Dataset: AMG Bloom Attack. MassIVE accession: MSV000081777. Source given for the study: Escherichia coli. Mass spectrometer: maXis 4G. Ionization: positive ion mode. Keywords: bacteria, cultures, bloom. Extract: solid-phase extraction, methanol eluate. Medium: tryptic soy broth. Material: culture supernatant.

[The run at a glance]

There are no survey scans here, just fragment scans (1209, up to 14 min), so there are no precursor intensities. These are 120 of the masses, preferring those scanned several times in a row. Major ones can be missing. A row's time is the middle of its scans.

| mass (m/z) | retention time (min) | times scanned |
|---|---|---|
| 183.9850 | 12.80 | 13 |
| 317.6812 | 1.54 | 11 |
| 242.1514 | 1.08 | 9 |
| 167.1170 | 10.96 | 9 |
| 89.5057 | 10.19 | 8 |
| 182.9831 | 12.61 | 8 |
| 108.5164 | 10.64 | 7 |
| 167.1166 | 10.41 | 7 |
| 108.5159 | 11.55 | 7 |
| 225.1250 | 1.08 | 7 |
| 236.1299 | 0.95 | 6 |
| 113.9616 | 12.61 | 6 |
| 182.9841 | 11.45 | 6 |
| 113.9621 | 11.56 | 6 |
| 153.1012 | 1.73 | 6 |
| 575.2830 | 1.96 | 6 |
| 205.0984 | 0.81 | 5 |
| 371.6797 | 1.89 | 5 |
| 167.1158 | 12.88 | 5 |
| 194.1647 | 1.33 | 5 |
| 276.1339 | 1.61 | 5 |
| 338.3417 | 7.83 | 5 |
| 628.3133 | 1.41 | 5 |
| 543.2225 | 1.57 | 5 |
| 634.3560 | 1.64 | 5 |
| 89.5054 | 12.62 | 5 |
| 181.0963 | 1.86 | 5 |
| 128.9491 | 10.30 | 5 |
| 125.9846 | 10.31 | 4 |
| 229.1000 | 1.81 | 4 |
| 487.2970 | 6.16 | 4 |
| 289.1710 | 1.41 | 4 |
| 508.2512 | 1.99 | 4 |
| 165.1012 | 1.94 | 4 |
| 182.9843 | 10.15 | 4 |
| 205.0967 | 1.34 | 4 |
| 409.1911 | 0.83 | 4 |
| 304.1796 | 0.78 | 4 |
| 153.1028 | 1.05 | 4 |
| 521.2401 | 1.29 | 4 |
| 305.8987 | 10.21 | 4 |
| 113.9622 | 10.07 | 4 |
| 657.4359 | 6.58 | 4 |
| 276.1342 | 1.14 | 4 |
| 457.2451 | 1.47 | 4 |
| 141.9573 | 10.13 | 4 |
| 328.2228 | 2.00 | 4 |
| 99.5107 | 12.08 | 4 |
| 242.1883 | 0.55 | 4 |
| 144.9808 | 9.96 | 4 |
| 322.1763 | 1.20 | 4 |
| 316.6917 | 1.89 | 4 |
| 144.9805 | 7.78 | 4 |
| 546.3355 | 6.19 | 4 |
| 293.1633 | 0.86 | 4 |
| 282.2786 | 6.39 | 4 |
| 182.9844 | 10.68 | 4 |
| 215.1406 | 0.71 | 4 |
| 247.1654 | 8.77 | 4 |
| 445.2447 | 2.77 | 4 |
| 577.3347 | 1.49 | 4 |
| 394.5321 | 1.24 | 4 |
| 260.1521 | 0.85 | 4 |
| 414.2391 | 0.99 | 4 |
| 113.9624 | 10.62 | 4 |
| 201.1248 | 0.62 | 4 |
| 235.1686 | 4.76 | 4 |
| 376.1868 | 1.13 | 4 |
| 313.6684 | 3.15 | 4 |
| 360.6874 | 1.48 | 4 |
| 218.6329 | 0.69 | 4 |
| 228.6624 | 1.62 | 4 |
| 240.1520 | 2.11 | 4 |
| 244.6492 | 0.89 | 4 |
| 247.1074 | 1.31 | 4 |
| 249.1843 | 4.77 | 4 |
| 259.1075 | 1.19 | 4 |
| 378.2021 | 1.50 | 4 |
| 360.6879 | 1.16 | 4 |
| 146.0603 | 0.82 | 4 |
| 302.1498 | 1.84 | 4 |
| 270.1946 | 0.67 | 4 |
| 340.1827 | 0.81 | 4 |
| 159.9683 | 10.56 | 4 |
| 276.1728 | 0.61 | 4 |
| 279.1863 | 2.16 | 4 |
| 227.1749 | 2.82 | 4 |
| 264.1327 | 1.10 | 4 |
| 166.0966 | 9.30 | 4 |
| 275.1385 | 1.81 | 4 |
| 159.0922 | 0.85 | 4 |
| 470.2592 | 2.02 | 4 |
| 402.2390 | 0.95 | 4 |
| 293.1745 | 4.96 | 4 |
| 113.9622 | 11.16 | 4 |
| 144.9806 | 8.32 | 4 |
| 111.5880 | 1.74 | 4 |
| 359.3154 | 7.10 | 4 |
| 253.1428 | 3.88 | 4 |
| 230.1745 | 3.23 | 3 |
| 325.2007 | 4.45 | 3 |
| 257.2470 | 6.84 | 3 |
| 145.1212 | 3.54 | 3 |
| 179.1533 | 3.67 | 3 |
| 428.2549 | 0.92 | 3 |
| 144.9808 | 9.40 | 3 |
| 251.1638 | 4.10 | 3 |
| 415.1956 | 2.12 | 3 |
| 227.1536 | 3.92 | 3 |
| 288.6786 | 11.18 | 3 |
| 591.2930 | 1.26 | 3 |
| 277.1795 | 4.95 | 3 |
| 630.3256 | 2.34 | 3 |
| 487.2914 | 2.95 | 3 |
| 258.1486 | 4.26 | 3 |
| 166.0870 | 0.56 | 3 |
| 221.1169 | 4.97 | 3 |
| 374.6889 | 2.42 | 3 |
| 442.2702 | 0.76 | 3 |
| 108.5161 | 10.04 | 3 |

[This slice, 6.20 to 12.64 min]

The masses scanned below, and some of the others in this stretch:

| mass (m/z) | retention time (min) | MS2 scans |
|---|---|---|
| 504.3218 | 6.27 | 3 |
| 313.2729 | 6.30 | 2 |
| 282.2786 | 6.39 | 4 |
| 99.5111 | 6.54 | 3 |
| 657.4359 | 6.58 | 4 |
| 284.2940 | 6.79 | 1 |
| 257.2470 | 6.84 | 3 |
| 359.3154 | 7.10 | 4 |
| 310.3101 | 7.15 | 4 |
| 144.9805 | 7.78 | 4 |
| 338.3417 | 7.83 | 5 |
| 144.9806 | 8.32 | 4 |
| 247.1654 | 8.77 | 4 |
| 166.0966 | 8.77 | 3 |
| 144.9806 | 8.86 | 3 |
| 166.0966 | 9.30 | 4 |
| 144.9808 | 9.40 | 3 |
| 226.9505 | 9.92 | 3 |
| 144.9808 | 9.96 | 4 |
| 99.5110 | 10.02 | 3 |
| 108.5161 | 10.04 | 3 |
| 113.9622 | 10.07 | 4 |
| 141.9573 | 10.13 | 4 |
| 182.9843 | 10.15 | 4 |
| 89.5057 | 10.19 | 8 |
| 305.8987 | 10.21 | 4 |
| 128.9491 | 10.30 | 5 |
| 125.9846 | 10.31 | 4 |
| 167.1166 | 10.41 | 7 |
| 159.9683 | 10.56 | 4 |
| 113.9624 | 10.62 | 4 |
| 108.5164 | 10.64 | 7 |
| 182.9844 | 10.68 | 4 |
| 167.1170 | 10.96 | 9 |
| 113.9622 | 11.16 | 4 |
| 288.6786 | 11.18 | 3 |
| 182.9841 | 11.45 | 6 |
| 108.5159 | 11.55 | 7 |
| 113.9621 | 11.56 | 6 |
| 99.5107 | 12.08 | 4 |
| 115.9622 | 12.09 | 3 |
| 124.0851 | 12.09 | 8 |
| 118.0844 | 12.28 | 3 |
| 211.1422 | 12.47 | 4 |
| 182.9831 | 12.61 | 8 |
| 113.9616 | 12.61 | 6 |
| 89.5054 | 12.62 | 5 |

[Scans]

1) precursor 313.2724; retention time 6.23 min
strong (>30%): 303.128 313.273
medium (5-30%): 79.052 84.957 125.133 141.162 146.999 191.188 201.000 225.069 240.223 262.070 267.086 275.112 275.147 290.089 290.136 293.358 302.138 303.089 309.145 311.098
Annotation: Best ion formula, uncertain: C19H37O3+. This scan alone may not settle the call. Much of the strong signal is not assigned to this ion.

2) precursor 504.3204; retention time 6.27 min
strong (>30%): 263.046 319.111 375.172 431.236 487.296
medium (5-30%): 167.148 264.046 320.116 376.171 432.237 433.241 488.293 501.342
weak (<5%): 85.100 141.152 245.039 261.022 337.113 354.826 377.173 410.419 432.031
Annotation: Best ion formula, uncertain: C29H47NO4P+.
Peak formulas, by exact mass: 488.293 C28H43NO4P+ loss of CH4 | 487.296 C29H44O4P+ loss of NH3 | 431.236 C25H36O4P+ loss of C4H11N | 375.172 C21H28O4P+

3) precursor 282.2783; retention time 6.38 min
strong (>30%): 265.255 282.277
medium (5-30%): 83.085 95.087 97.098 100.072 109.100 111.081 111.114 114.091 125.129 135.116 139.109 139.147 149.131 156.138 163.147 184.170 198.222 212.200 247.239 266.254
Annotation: Best ion formula, uncertain: C18H36NO+.
Peak formulas, by exact mass: 282.277 precursor | 247.239 C18H31+ loss of H2O + NH3 | 212.200 C13H26NO+ loss of C5H10 | 198.222 C13H28N+ loss of C5H8O | 184.170 C11H22NO+ loss of C7H14 | 156.138 C9H18NO+ | 149.131 C11H17+ | 139.147 C10H19+ | 135.116 C10H15+ | 114.091 C6H12NO+ | 111.081 C7H11O+ | 109.100 C8H13+ | 95.087 C7H11+ | 83.085 C6H11+

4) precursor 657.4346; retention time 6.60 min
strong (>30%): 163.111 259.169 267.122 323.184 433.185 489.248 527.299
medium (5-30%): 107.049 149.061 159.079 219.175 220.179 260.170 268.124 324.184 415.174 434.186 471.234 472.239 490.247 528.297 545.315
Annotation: [M+H]+ of C39H60O8; best candidate, uncertain: CC(C)(C)c1cc(CCC(=O)OCC(CO)(CO)COC(=O)CCc2cc(C(C)(C)C)c(O)c(C(C)(C)C)c2)cc(C(C)(C)C)c1O. Likely class: Benzene and substituted derivatives.
Peak formulas, by exact mass: 527.299 C31H43O7+ | 489.248 C27H37O8+ | 471.234 C27H35O7+ | 433.185 C23H29O8+ | 415.174 C23H27O7+ | 323.184 C18H27O5+ | 267.122 C14H19O5+ | 259.169 C17H23O2+ | 219.175 C15H23O+ | 163.111 C11H15O+ | 159.079 C11H11O+ | 107.049 C7H7O+
Ranked candidates for C39H60O8 [M+H]+: CC(C)(C)c1cc(CCC(=O)OCC(CO)(CO)COC(=O)CCc2cc(C(C)(C)C)c(O)c(C(C)(C)C)c2)cc(C(C)(C)C)c1O 0.63 | CC(C)(C)c1cc(CCC(=O)OCC(C)(COC(=O)CCc2cc(C(C)(C)C)c(O)c(C(C)(C)C)c2)C(O)O)cc(C(C)(C)C)c1O 0.07 | something else 0.30

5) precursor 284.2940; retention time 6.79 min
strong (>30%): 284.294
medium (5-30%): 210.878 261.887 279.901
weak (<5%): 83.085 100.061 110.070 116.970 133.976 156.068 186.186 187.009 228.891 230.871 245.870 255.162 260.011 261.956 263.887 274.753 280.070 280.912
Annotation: Best ion formula, uncertain: C18H38NO+. This scan alone may not settle the call.

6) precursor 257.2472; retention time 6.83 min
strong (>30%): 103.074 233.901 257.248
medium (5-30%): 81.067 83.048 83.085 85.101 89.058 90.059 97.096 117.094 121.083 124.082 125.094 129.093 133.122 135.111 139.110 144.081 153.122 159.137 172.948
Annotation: Ion formula C16H33O2+; adduct and structure open.
Peak formulas, by exact mass: 257.248 precursor | 159.137 C9H19O2+ loss of C7H14 | 139.110 C9H15O+ | 133.122 C7H17O2+ | 125.094 C8H13O+ | 103.074 C5H11O2+ | 85.101 C6H13+ | 83.085 C6H11+ | 83.048 C5H7O+
Ranked candidates for C16H32O2 [M+H]+: Methyl pentadecanoate, CCCCCCCCCCCCCCC(=O)OC 0.25 | Ethyl myristate, CCCCCCCCCCCCCC(=O)OCC 0.09 | something else 0.66

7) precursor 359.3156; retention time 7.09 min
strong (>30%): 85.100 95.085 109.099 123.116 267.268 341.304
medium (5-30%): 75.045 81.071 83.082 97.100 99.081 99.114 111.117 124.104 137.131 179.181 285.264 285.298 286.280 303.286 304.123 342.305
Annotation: Tentative: MG 18:0 (C21H42O4, [M+H]+). (monoacylglycerol).
Peak formulas, by exact mass: 341.304 C21H41O3+ loss of H2O | 267.268 C18H35O+ loss of C3H8O3 | 137.131 C10H17+ | 123.116 C9H15+ | 111.117 C8H15+ | 109.099 C8H13+ | 99.081 C6H11O+ | 97.100 C7H13+ | 95.085 C7H11+ | 85.100 C6H13+ | 81.071 C6H9+ | 75.045 C3H7O2+

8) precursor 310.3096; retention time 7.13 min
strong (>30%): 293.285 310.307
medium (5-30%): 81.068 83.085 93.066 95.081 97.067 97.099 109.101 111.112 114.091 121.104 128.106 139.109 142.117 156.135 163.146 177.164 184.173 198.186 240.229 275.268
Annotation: A weak lead: FA 20:1 amide, C20H39NO, [M+H]+.

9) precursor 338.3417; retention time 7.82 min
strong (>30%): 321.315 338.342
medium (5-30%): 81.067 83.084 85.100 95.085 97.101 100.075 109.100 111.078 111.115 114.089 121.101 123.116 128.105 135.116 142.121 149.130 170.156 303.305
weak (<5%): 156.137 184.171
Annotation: FA 22:1 amide, C22H43NO, [M+H]+ (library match). Double-bond position and branching are not determined.
Peak formulas, by exact mass: 338.342 precursor | 321.315 C22H41O+ loss of NH3 | 303.305 C22H39+ loss of H2O + NH3 | 156.137 C9H18NO+ | 149.130 C11H17+ | 142.121 C8H16NO+ | 135.116 C10H15+ | 128.105 C7H14NO+ | 123.116 C9H15+ | 121.101 C9H13+ | 114.089 C6H12NO+ | 111.115 C8H15+ | 109.100 C8H13+ | 100.075 C5H10NO+ | 97.101 C7H13+ | 95.085 C7H11+ | 85.100 C6H13+ | 83.084 C6H11+

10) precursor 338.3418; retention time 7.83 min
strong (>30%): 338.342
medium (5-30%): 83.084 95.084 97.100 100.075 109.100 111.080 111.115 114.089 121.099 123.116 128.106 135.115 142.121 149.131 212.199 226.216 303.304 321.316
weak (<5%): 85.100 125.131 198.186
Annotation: Lipid FA 22:1 amide (C22H43NO, [M+H]+), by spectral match. Double-bond position and branching are not determined.
Peak formulas, by exact mass: 338.342 precursor | 321.316 C22H41O+ loss of NH3 | 303.304 C22H39+ loss of H2O + NH3 | 226.216 C14H28NO+ | 212.199 C13H26NO+ | 198.186 C12H24NO+ | 149.131 C11H17+ | 142.121 C8H16NO+ | 135.115 C10H15+ | 128.106 C7H14NO+ | 125.131 C9H17+ | 123.116 C9H15+ | 121.099 C9H13+ | 114.089 C6H12NO+ | 111.115 C8H15+ | 111.080 C7H11O+ | 109.100 C8H13+ | 100.075 C5H10NO+ | 97.100 C7H13+ | 95.084 C7H11+ | 85.100 C6H13+ | 83.084 C6H11+

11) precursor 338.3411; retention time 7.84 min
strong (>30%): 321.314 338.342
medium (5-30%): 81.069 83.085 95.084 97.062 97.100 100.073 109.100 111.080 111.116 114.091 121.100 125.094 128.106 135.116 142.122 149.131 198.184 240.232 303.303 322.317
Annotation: Lipid FA 22:1 amide (C22H43NO, [M+H]+), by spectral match. Class: fatty acid amide.
Peak formulas, by exact mass: 338.342 precursor | 321.314 C22H41O+ loss of NH3 | 303.303 C22H39+ loss of H2O + NH3 | 240.232 C15H30NO+ loss of C7H14 | 198.184 C12H24NO+ | 149.131 C11H17+ | 142.122 C8H16NO+ | 135.116 C10H15+ | 128.106 C7H14NO+ | 125.094 C8H13O+ | 121.100 C9H13+ | 114.091 C6H12NO+ | 111.116 C8H15+ | 111.080 C7H11O+ | 109.100 C8H13+ | 97.100 C7H13+ | 95.084 C7H11+ | 83.085 C6H11+ | 81.069 C6H9+

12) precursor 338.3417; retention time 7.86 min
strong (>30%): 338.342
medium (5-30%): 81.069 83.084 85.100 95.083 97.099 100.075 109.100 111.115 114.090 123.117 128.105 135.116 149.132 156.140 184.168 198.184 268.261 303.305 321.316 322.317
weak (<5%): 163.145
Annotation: FA 22:1 amide, C22H43NO, [M+H]+ (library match).
Peak formulas, by exact mass: 338.342 precursor | 321.316 C22H41O+ loss of NH3 | 303.305 C22H39+ loss of H2O + NH3 | 268.261 C17H34NO+ loss of C5H10 | 198.184 C12H24NO+ | 184.168 C11H22NO+ | 149.132 C11H17+ | 135.116 C10H15+ | 128.105 C7H14NO+ | 123.117 C9H15+ | 114.090 C6H12NO+ | 111.115 C8H15+ | 109.100 C8H13+ | 100.075 C5H10NO+ | 97.099 C7H13+ | 95.083 C7H11+ | 85.100 C6H13+ | 83.084 C6H11+ | 81.069 C6H9+

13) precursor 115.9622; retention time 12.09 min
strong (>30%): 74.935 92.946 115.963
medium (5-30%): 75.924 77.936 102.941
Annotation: Likely inorganic or metal-containing ion. This scan alone may not settle the call.

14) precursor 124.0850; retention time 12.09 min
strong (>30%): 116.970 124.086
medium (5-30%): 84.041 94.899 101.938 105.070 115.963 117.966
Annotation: Likely inorganic or metal-containing ion. This scan alone may not settle the call.

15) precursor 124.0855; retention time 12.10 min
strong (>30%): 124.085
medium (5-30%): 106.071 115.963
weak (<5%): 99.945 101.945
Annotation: Likely inorganic or metal-containing ion. This scan alone may not settle the call.

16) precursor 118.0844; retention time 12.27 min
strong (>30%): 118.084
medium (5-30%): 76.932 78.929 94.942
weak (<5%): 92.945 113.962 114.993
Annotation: Likely inorganic or metal-containing ion. This scan alone may not settle the call.

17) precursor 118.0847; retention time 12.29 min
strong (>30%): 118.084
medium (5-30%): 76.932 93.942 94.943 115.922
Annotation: Likely inorganic or metal-containing ion. This scan alone may not settle the call.

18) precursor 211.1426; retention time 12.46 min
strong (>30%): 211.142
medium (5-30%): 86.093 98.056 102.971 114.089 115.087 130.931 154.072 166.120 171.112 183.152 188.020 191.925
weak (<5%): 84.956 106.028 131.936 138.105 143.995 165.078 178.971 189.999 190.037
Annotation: Ion formula C11H19N2O2+; adduct and structure open. This scan alone may not settle the call.

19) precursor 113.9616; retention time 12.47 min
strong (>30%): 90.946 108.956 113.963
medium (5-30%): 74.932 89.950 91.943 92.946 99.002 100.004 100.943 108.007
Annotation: Likely inorganic or metal-containing ion.

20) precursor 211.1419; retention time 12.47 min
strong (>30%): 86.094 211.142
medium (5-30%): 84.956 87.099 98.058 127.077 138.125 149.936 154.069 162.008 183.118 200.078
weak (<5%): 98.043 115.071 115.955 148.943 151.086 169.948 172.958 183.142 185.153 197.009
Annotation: Ion formula C11H19N2O2+; adduct and structure open. This scan alone may not settle the call.

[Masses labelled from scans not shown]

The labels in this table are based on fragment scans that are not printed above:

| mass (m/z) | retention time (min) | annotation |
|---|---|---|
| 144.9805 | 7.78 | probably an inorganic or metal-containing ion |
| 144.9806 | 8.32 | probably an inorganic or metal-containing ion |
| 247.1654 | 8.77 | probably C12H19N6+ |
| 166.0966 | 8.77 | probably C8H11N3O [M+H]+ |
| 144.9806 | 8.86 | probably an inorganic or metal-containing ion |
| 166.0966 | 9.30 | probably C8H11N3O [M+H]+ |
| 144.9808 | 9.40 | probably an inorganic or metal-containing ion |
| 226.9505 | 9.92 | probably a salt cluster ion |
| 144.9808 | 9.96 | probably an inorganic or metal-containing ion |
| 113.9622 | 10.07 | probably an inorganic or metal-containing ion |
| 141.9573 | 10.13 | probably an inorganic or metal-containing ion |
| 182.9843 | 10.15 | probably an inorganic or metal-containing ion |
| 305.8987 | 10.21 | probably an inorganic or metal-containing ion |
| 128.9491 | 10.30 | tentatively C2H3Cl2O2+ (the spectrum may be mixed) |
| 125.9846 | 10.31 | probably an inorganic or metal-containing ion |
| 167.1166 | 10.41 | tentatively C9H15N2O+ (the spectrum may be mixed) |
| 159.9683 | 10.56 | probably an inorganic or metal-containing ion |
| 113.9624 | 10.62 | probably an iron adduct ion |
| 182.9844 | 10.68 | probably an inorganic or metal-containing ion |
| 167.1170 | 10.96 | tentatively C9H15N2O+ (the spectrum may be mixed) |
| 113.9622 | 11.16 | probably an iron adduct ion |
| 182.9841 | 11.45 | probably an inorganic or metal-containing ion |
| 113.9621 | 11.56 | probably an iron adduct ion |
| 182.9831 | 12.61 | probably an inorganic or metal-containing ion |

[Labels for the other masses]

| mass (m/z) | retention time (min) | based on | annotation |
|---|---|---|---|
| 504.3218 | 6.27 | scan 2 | tentatively C29H47NO4P+ |
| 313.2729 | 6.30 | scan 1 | tentatively C19H37O3+ (the spectrum may be mixed) |
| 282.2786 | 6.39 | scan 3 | tentatively C18H36NO+ |
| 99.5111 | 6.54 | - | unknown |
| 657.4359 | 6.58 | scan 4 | tentatively CC(C)(C)c1cc(CCC(=O)OCC(CO)(CO)COC(=O)CCc2cc(C(C)(C)C)c(O)c(C(C)(C)C)c2)cc(C(C)(C)C)c1O, C39H60O8 [M+H]+, usually a lab contaminant |
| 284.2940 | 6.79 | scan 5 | tentatively C18H38NO+ |
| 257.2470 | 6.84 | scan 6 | C16H33O2+ |
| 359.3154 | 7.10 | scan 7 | tentatively MG 18:0 or an isomer, C21H42O4 [M+H]+ |
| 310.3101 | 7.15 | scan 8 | tentatively FA 20:1 amide, C20H39NO [M+H]+ |
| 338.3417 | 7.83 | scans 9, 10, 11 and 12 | putatively FA 22:1 amide, C22H43NO [M+H]+, usually a lab contaminant |
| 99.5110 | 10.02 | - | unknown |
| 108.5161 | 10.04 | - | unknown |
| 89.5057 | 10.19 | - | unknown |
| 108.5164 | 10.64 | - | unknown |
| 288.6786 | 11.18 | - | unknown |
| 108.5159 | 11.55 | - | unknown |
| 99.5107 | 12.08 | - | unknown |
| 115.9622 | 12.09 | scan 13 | probably an inorganic or metal-containing ion |
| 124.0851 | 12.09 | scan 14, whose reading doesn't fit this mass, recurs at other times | unknown (perhaps background, or a peak's tail) |
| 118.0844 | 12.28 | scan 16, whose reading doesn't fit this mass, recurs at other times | unknown (perhaps background, or a peak's tail) |
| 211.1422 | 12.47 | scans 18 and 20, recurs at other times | probably C11H19N2O2+ (perhaps background, or a peak's tail) |
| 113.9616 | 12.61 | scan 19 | probably an inorganic or metal-containing ion |
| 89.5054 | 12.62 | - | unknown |